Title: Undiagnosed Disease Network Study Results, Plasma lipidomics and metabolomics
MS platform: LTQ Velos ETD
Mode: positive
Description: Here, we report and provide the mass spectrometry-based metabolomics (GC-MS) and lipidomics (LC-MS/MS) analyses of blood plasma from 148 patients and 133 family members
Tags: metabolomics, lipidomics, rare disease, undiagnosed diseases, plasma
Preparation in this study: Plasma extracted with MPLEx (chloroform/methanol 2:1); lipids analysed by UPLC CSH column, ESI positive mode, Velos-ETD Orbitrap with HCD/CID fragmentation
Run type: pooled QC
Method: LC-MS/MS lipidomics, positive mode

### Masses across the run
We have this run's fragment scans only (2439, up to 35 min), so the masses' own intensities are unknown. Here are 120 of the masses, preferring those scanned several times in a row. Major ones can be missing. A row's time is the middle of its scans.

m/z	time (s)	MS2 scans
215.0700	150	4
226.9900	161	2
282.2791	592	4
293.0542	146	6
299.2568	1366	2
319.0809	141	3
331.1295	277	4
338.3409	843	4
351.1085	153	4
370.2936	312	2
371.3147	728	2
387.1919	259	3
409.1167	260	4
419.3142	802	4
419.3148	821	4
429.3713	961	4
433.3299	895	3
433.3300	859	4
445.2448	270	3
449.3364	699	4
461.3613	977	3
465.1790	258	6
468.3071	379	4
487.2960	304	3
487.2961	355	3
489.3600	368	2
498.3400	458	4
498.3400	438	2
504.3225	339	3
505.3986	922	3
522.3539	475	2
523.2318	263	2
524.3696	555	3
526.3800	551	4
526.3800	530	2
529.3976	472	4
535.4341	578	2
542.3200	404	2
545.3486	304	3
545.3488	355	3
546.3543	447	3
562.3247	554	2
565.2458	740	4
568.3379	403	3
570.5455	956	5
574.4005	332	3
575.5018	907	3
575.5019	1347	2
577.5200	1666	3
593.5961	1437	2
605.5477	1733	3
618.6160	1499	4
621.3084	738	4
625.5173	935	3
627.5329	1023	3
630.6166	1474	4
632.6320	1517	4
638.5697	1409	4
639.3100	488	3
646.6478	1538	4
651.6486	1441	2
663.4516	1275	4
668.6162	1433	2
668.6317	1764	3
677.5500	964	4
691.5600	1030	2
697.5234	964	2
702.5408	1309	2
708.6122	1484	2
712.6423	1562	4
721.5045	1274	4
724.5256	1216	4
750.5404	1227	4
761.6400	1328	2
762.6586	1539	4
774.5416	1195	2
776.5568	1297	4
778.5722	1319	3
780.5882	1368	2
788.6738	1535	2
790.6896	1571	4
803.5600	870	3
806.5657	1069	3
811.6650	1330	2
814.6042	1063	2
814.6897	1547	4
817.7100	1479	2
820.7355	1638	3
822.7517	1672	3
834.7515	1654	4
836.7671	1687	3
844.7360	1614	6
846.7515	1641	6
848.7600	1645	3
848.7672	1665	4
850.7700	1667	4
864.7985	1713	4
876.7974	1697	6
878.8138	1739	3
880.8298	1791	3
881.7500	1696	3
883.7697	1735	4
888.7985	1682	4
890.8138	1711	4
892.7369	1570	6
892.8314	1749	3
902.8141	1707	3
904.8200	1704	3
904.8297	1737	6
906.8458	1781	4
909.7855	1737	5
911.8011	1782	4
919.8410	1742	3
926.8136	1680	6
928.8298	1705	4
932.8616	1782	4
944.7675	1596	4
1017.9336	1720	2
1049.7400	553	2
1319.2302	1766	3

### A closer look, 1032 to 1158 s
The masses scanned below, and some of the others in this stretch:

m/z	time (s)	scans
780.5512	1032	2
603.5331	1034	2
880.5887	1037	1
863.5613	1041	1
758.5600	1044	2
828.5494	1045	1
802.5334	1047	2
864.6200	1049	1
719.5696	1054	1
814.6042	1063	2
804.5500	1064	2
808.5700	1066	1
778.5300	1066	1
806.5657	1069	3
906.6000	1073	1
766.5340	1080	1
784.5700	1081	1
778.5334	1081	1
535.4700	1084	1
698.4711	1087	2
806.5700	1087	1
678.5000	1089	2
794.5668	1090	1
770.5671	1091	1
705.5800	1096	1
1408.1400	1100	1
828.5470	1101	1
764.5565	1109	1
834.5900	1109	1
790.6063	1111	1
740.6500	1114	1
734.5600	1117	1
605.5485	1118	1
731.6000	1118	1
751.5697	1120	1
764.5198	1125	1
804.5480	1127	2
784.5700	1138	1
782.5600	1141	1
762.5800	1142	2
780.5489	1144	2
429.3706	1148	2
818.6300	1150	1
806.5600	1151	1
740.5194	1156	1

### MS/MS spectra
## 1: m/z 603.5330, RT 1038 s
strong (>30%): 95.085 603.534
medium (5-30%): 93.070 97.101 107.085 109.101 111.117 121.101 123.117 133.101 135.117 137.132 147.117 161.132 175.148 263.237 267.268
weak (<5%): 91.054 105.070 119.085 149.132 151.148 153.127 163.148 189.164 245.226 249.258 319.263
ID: Ion C39H71O4+, likely [M+H-H2O]+ of C39H72O5; structure open. (p = 0.92). Class: Glycerolipids.
Peaks:
- 603.534 = C39H71O4+ (precursor)
- 267.268 = C18H35O+
- 263.237 = C18H31O+
- 249.258 = C18H33+
- 245.226 = C18H29+
- 189.164 = C14H21+
- 175.148 = C13H19+
- 163.148 = C12H19+
- 161.132 = C12H17+
- 153.127 = C10H17O+
- 151.148 = C11H19+
- 149.132 = C11H17+
- 147.117 = C11H15+
- 137.132 = C10H17+
- 135.117 = C10H15+
- 133.101 = C10H13+
- 123.117 = C9H15+
- 121.101 = C9H13+
- 119.085 = C9H11+
- 111.117 = C8H15+
- 109.101 = C8H13+
- 107.085 = C8H11+
- 105.070 = C8H9+
- 97.101 = C7H13+
- 95.085 = C7H11+
- 93.070 = C7H9+
- 91.054 = C7H7+

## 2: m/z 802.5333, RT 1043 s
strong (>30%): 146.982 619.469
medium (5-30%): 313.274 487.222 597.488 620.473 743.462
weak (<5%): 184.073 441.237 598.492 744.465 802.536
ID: Ion C44H78NNaO8P+, likely [M+Na]+ of C44H78NO8P; structure open. (p = 0.97). Class: Glycerophospholipids.
Peaks:
- 802.536 = C44H78NNaO8P+ (precursor)
- 743.462 = C41H69NaO8P+
- 597.488 = C39H65O4+
- 487.222 = C25H37NaO6P+
- 313.274 = C19H37O3+
- 146.982 = C2H5NaO4P+

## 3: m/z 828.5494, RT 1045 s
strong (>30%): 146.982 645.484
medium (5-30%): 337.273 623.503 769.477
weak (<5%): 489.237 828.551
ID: Ion C46H80NNaO8P+, likely [M+Na]+ of C46H80NO8P; structure open. (p = 0.99). Class: Glycerophospholipids.
Peaks:
- 828.551 = C46H80NNaO8P+ (precursor)
- 769.477 = C43H71NaO8P+
- 623.503 = C41H67O4+
- 337.273 = C21H37O3+
- 146.982 = C2H5NaO4P+

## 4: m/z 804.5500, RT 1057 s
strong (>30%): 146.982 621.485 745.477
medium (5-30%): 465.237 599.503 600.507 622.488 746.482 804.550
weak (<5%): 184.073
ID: Ion C44H80NNaO8P+, likely [M+Na]+ of C44H80NO8P; structure open. (p = 0.92). Class: Glycerophospholipids.
Peaks:
- 804.550 = C44H80NNaO8P+ (precursor)
- 745.477 = C41H71NaO8P+
- 599.503 = C39H67O4+
- 146.982 = C2H5NaO4P+

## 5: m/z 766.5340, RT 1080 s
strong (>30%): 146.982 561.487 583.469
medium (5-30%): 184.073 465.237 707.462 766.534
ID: Ion C41H78NNaO8P+, likely [M+Na]+ of C41H78NO8P; structure open. (p = 0.99). Class: Glycerophospholipids.
Peaks:
- 766.534 = C41H78NNaO8P+ (precursor)
- 707.462 = C38H69NaO8P+
- 561.487 = C36H65O4+
- 465.237 = C23H39NaO6P+
- 146.982 = C2H5NaO4P+

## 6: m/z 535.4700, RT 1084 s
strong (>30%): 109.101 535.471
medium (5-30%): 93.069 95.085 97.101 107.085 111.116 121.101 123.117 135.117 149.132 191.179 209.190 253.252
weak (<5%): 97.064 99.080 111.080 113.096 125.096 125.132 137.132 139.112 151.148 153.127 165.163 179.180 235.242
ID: Ion formula C34H63O4+; adduct and structure open. (p = 0.95). Class: Glycerolipids.
Peaks:
- 535.471 = C34H63O4+ (precursor)
- 253.252 = C17H33O+
- 235.242 = C17H31+
- 209.190 = C14H25O+
- 191.179 = C14H23+
- 165.163 = C12H21+
- 153.127 = C10H17O+
- 151.148 = C11H19+
- 149.132 = C11H17+
- 137.132 = C10H17+
- 135.117 = C10H15+
- 125.132 = C9H17+
- 123.117 = C9H15+
- 121.101 = C9H13+
- 111.116 = C8H15+
- 111.080 = C7H11O+
- 109.101 = C8H13+
- 107.085 = C8H11+
- 99.080 = C6H11O+
- 97.101 = C7H13+
- 95.085 = C7H11+
- 93.069 = C7H9+

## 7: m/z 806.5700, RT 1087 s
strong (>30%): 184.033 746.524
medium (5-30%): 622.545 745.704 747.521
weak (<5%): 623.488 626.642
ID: Ion formula probably C46H81NO8P+. This scan alone may not settle the call.

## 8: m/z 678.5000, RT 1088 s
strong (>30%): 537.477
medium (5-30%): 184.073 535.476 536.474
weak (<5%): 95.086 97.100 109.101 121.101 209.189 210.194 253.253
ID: Ion formula probably C44H69ClNO2+. This scan alone may not settle the call.

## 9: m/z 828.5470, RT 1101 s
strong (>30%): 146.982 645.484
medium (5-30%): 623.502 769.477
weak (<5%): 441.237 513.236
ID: Ion C46H80NNaO8P+, likely [M+Na]+ of C46H80NO8P; structure open. (p = 0.98).
Peaks:
- 769.477 = C43H71NaO8P+
- 513.236 = C27H39NaO6P+
- 146.982 = C2H5NaO4P+

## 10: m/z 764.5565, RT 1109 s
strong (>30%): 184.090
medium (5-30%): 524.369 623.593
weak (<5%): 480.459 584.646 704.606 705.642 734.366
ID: Ion formula probably C44H79NO7P+.

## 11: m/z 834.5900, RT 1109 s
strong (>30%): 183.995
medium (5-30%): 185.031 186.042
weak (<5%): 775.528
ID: Tentatively the lipid PC 40:7 (C48H82NO8P, [M+H]+). The selected precursor is its M+2 isotope peak. (p = 0.51)

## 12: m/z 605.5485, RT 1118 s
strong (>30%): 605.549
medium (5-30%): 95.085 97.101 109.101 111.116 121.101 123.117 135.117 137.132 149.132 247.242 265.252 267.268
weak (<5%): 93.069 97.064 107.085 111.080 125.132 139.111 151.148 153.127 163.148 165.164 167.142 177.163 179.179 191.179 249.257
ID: Ion C39H73O4+, likely [M+H-H2O]+ of C39H74O5; structure open. (p = 0.95). Class: Glycerolipids.
Peaks:
- 605.549 = C39H73O4+ (precursor)
- 267.268 = C18H35O+
- 265.252 = C18H33O+
- 249.257 = C18H33+
- 247.242 = C18H31+
- 165.164 = C12H21+
- 163.148 = C12H19+
- 153.127 = C10H17O+
- 151.148 = C11H19+
- 149.132 = C11H17+
- 137.132 = C10H17+
- 135.117 = C10H15+
- 125.132 = C9H17+
- 123.117 = C9H15+
- 121.101 = C9H13+
- 111.116 = C8H15+
- 109.101 = C8H13+
- 107.085 = C8H11+
- 97.101 = C7H13+
- 95.085 = C7H11+
- 93.069 = C7H9+

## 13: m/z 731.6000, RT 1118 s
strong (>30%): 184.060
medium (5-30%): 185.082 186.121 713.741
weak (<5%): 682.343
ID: Ion formula probably C41H84N2O6P+. This scan alone may not settle the call.

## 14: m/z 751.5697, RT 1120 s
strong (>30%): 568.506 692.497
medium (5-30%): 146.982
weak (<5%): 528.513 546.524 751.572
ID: [M+Na]+ of SM 36:2;O2, C41H81N2O6P. (p = 1.00).
Peaks:
- 751.572 = C41H81N2NaO6P+ (precursor)
- 692.497 = C38H72NNaO6P+
- 146.982 = C2H5NaO4P+

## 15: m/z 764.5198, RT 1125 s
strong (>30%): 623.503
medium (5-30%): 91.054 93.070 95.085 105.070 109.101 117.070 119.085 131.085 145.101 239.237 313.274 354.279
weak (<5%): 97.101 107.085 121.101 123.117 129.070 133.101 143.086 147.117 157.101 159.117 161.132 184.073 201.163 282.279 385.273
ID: Level 3: PE 38:6 | C43H74NO8P | [M+H]+.
Peaks:
- 623.503 = C41H67O4+
- 385.273 = C25H37O3+
- 354.279 = C24H36NO+
- 313.274 = C19H37O3+
- 239.237 = C16H31O+
- 159.117 = C12H15+
- 145.101 = C11H13+
- 133.101 = C10H13+
- 131.085 = C10H11+
- 123.117 = C9H15+
- 119.085 = C9H11+
- 117.070 = C9H9+
- 109.101 = C8H13+
- 107.085 = C8H11+
- 105.070 = C8H9+
- 95.085 = C7H11+
- 93.070 = C7H9+
- 91.054 = C7H7+

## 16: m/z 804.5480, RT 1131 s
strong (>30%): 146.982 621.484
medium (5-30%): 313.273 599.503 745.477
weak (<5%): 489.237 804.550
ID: Ion C44H80NNaO8P+, likely [M+Na]+ of C44H80NO8P; structure open. (p = 0.95). Class: Glycerophospholipids.
Peaks:
- 804.550 = C44H80NNaO8P+ (precursor)
- 745.477 = C41H71NaO8P+
- 599.503 = C39H67O4+
- 489.237 = C25H39NaO6P+
- 313.273 = C19H37O3+
- 146.982 = C2H5NaO4P+

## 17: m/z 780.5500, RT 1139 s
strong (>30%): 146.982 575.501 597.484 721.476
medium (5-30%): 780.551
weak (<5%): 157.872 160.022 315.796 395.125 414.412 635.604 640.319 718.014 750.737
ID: Ion C42H80NNaO8P+, likely [M+Na]+ of C42H80NO8P; structure open. (p = 0.81). Class: Glycerophospholipids.
Peaks:
- 780.551 = C42H80NNaO8P+ (precursor)
- 721.476 = C39H71NaO8P+
- 146.982 = C2H5NaO4P+

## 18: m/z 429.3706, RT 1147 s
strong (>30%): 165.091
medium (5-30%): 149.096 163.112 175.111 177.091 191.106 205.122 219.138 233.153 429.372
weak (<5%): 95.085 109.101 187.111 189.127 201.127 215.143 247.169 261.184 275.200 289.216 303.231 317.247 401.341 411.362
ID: Ion formula C29H49O2+; adduct and structure open. (p = 0.99). Class: Prenol lipids.
Peaks:
- 429.372 = C29H49O2+ (precursor)
- 233.153 = C15H21O2+
- 219.138 = C14H19O2+
- 205.122 = C13H17O2+
- 191.106 = C12H15O2+
- 177.091 = C11H13O2+
- 175.111 = C12H15O+
- 165.091 = C10H13O2+
- 163.112 = C11H15O+
- 149.096 = C10H13O+

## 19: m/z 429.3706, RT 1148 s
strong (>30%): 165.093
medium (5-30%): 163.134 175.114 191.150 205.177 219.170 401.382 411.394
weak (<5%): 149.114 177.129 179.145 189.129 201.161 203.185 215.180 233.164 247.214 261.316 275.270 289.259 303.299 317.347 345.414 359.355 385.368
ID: Ion formula C29H49O2+; adduct and structure open. This scan alone may not settle the call.

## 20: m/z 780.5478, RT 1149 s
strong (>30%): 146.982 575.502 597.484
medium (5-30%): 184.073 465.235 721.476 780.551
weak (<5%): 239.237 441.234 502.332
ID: Ion C42H80NNaO8P+, likely [M+Na]+ of C42H80NO8P; structure open. (p = 0.83). Class: Glycerophospholipids.
Peaks:
- 780.551 = C42H80NNaO8P+ (precursor)
- 721.476 = C39H71NaO8P+
- 465.235 = C23H39NaO6P+
- 146.982 = C2H5NaO4P+

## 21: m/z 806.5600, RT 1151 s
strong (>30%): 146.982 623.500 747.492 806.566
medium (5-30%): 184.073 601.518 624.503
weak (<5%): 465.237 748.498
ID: Ion formula probably C44H82NNaO8P+. (p = 0.74). Class: Glycerophospholipids.
Peaks:
- 806.566 = C44H82NNaO8P+ (precursor)
- 747.492 = C41H73NaO8P+
- 146.982 = C2H5NaO4P+

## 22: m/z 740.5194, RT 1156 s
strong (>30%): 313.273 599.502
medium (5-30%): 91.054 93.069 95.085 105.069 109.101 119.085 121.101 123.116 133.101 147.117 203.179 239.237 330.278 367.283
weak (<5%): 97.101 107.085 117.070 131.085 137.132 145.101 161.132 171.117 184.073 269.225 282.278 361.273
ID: [M+H]+ of PE 36:4, C41H74NO8P (rule-based lipid annotation). Sum composition; the individual chains are not resolved.
Peaks:
- 599.502 = C39H67O4+
- 367.283 = C22H39O4+
- 361.273 = C23H37O3+
- 330.278 = C22H36NO+
- 313.273 = C19H37O3+
- 269.225 = C20H29+
- 239.237 = C16H31O+
- 203.179 = C15H23+
- 147.117 = C11H15+
- 133.101 = C10H13+
- 131.085 = C10H11+
- 123.116 = C9H15+
- 121.101 = C9H13+
- 119.085 = C9H11+
- 117.070 = C9H9+
- 109.101 = C8H13+
- 107.085 = C8H11+
- 105.069 = C8H9+
- 95.085 = C7H11+
- 93.069 = C7H9+
- 91.054 = C7H7+

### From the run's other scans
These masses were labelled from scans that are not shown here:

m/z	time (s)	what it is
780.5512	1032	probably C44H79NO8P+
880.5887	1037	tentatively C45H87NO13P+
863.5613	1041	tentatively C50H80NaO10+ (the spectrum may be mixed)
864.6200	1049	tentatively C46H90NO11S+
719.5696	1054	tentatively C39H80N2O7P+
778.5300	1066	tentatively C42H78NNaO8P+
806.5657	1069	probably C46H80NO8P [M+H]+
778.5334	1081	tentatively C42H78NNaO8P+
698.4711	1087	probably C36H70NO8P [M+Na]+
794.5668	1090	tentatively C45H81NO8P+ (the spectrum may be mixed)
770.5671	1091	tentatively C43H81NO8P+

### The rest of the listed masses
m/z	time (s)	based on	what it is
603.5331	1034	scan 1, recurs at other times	probably C39H72O5 [M+H-H2O]+ (perhaps background, or a peak's tail)
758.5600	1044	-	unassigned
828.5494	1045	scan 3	probably C46H80NO8P [M+Na]+
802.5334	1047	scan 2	probably C44H78NO8P [M+Na]+
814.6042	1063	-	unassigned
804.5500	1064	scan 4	probably C44H80NO8P [M+Na]+
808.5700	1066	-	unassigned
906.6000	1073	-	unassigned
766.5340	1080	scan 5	probably C41H78NO8P [M+Na]+
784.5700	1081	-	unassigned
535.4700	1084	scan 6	C34H63O4+
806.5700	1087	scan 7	tentatively C46H81NO8P+
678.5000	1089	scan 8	tentatively C44H69ClNO2+
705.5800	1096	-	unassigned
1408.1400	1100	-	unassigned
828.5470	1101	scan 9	probably C46H80NO8P [M+Na]+
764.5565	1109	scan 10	tentatively C44H79NO7P+
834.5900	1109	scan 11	perhaps an isotope peak of C48H83NO8P+
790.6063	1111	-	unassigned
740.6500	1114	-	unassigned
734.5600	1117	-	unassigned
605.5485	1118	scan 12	probably C39H74O5 [M+H-H2O]+
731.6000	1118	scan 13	tentatively C41H84N2O6P+
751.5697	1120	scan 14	SM 36:2;O2, C41H81N2O6P [M+Na]+
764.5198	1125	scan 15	PE 38:6, C43H74NO8P [M+H]+
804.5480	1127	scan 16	probably C44H80NO8P [M+Na]+
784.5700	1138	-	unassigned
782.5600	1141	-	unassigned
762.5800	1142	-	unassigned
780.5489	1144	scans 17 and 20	probably C42H80NO8P [M+Na]+
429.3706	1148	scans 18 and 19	C29H49O2+
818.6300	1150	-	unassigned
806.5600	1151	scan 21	tentatively C44H82NNaO8P+
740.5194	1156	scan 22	PE 36:4, C41H74NO8P [M+H]+